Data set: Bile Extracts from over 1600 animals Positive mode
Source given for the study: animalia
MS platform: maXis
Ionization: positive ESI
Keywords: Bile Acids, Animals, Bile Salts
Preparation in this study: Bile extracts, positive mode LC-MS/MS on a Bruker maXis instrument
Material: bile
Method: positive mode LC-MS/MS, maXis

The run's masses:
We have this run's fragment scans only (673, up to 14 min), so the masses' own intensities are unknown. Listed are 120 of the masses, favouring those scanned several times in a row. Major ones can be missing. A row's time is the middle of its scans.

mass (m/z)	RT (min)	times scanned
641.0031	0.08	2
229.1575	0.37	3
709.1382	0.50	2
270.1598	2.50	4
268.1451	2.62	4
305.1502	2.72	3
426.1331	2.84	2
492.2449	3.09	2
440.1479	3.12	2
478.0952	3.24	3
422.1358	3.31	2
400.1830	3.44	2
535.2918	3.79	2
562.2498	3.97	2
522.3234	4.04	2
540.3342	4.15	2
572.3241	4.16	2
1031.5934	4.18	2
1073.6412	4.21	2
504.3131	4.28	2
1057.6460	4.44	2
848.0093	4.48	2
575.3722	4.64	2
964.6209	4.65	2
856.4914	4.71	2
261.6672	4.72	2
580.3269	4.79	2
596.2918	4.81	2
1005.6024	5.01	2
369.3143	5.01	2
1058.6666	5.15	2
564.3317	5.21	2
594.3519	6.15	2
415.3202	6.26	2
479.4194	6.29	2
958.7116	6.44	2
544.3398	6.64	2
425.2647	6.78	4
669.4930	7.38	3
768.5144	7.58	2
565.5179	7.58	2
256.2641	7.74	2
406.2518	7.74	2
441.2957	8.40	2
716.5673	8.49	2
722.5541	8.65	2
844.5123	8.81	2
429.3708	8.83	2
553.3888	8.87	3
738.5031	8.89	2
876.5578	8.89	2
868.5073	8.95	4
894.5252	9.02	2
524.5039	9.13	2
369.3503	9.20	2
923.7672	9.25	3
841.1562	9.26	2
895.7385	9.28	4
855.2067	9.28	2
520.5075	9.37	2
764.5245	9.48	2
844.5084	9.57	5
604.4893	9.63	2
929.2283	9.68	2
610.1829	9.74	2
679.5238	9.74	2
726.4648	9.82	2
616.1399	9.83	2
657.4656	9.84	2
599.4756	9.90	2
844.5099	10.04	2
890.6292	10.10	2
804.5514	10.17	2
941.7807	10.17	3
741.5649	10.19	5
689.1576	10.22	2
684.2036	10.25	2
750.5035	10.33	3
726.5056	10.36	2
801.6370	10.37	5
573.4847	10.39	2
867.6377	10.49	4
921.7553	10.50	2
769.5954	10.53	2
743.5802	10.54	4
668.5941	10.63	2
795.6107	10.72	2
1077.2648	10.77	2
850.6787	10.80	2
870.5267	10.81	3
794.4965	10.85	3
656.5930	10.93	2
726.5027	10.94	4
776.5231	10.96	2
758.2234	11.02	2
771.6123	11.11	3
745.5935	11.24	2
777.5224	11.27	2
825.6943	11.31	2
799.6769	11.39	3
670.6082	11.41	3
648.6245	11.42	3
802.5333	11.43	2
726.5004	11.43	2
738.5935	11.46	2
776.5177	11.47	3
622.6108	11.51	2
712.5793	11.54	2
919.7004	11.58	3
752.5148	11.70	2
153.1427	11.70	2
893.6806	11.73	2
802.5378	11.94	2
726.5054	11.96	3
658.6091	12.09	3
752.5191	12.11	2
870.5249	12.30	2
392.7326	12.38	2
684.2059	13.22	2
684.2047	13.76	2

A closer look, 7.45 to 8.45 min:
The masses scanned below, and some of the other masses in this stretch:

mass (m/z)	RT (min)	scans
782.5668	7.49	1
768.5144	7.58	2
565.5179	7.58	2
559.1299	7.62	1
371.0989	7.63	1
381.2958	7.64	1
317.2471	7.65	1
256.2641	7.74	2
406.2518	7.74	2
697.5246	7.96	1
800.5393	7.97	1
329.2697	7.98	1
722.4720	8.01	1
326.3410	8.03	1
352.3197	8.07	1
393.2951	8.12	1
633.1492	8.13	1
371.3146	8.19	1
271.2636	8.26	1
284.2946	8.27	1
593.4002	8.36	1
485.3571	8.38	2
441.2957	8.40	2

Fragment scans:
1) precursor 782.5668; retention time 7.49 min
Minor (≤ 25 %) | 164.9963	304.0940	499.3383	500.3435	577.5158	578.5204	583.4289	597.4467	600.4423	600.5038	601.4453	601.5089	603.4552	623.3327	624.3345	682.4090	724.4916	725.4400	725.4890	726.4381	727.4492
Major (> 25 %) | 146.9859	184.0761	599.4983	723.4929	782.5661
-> Composition C42H82NNaO8P+; not identified further. Class: Glycerophospholipids.
Fragment ions: 499.3383 C24H52O8P+; 583.4289 C30H64O8P+; 723.4929 C39H73NaO8P+ loss of C3H9N; 724.4916 C38H72NNaO8P+ loss of C4H10; 782.5661 precursor

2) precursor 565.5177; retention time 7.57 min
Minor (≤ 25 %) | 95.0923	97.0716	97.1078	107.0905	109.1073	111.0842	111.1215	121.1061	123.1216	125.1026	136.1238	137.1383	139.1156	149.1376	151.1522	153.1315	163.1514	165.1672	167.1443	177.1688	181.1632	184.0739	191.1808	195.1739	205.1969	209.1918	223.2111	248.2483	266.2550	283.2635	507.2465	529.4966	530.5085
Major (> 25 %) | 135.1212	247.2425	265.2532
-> Composition C36H69O4+; not identified further. This scan alone may not settle the call. Much of the strong signal is not assigned to this ion.

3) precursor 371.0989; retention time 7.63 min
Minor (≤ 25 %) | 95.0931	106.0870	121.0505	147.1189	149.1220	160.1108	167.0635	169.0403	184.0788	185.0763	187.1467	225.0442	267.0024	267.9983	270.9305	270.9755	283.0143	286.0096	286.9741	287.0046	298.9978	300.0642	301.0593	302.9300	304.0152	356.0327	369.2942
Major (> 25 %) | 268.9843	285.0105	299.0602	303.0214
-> Likely siloxane background ion.

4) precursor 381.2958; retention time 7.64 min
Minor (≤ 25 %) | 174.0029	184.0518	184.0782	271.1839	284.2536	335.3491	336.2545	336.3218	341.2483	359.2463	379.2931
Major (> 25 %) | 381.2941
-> Composition C21H42NaO4+; not identified further. This ion alone may not settle the call.

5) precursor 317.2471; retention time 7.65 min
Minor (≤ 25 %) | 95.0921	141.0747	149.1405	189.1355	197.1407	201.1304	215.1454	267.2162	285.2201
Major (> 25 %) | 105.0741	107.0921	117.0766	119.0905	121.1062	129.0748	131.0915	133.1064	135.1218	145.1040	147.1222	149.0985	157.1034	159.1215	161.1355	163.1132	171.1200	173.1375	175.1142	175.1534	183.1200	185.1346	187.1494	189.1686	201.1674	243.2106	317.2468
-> Tentative composition C21H33O2+. Much of the strong signal is not assigned to this ion.

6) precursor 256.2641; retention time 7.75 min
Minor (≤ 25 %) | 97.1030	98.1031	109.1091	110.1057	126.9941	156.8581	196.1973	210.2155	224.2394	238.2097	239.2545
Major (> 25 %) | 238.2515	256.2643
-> Tentative composition C16H34NO+. This scan alone may not settle the call.

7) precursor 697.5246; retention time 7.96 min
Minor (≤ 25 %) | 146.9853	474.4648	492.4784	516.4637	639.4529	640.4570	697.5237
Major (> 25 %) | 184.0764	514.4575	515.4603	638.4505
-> Ion C37H75N2NaO6P+, likely [M+Na]+ of C37H75N2O6P; structure open. Class: Sphingolipids.
Fragment ions: 146.9853 C4H4O4P+; 638.4505 C34H66NNaO6P+ loss of C3H9N; 697.5237 precursor

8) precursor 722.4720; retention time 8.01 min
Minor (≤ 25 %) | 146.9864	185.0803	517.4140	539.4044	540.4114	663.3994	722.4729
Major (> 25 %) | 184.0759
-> Probably PC 32:6, C40H68NO8P, as [M+H]+.
Fragment ions: 663.3994 C37H60O8P+ loss of C3H9N; 722.4729 precursor

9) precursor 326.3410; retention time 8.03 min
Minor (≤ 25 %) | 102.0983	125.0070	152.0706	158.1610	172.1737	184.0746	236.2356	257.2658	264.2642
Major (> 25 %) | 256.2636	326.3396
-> Composition C21H44NO+; not identified further. This scan alone may not settle the call.
Fragment ions: 256.2636 C16H34NO+ loss of C5H10; 326.3396 precursor

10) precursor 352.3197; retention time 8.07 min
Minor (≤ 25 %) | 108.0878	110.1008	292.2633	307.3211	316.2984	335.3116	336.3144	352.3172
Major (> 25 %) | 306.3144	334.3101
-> Composition C22H42NO2+; not identified further.
Fragment ions: 292.2633 C19H34NO+ loss of C3H8O; 306.3144 C21H40N+ loss of CH2O2; 316.2984 C22H38N+ loss of 2 H2O; 334.3101 C22H40NO+ loss of H2O; 352.3172 precursor

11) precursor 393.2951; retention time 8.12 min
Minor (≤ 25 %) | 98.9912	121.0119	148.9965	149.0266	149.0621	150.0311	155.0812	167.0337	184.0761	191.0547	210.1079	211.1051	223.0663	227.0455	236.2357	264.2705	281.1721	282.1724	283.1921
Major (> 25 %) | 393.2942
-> Tentative composition C22H42NaO4+.

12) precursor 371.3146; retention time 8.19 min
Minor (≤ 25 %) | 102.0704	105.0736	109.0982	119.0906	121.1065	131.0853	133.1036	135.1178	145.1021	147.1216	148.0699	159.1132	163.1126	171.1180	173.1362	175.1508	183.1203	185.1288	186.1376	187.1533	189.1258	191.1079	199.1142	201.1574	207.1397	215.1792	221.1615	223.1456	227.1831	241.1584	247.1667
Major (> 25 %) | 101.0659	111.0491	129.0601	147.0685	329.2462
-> Tentative composition C22H43O4+. This ion alone may not settle the call. Much of the strong signal is not assigned to this ion.

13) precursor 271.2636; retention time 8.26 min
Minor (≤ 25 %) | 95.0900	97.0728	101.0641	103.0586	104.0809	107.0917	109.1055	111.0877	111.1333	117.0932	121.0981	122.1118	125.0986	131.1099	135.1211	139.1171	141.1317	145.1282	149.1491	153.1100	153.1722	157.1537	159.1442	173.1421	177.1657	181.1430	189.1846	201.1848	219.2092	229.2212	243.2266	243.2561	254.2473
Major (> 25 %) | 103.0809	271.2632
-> Composition C17H35O2+; not identified further. This scan alone may not settle the call.

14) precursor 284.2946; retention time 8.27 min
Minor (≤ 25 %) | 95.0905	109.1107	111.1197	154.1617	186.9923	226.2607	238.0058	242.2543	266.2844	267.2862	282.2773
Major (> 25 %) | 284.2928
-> Ion C18H38NO+, likely [M+H]+ of C18H37NO; structure open.

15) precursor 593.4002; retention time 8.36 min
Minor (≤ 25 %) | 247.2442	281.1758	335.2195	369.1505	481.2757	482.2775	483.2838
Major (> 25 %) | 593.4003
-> Ion C32H58NaO8+, likely [M+Na]+ of C32H58O8; structure open. Class: Fatty Acyls.
Fragment ions: 281.1758 C16H25O4+; 369.1505 C16H26NaO8+; 481.2757 C24H42NaO8+; 593.4003 precursor

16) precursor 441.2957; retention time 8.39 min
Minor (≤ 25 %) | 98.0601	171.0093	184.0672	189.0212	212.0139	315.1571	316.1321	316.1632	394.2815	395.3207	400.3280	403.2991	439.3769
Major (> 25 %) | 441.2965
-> Composition C26H42NaO4+; not identified further. This scan alone may not settle the call.

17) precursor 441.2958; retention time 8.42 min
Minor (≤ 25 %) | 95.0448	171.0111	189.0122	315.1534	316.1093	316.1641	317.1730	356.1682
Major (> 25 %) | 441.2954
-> [M+Na]+ of C26H42O4; a weak lead is Diisononyl phthalate, CC(C)CCCCCCOC(=O)c1ccccc1C(=O)OCCCCCCC(C)C or something close to it. Class: Benzene and substituted derivatives.
Fragment ions: 315.1534 C17H24NaO4+; 441.2954 precursor

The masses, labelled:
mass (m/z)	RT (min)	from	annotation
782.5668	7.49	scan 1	C42H82NNaO8P+
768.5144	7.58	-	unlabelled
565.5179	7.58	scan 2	probably C36H69O4+ (the spectrum may be mixed)
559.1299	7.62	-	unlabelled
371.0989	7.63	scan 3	probably a siloxane background ion
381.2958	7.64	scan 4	probably C21H42NaO4+
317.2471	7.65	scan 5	tentatively C21H33O2+ (the spectrum may be mixed)
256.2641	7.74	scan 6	tentatively C16H34NO+
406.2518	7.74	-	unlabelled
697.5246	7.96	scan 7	probably C37H75N2O6P [M+Na]+
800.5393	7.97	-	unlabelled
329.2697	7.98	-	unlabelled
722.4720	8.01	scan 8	likely PC 32:6, C40H68NO8P [M+H]+
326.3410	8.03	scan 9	probably C21H44NO+
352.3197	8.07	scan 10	C22H42NO2+
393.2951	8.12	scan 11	tentatively C22H42NaO4+
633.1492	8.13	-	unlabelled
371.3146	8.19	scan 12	tentatively C22H43O4+ (the spectrum may be mixed)
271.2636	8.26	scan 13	probably C17H35O2+
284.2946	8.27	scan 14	probably C18H37NO [M+H]+
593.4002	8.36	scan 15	probably C32H58O8 [M+Na]+
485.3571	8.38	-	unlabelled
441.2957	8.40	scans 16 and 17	tentatively Diisononyl phthalate or an isomer, C26H42O4 [M+Na]+, usually a lab contaminant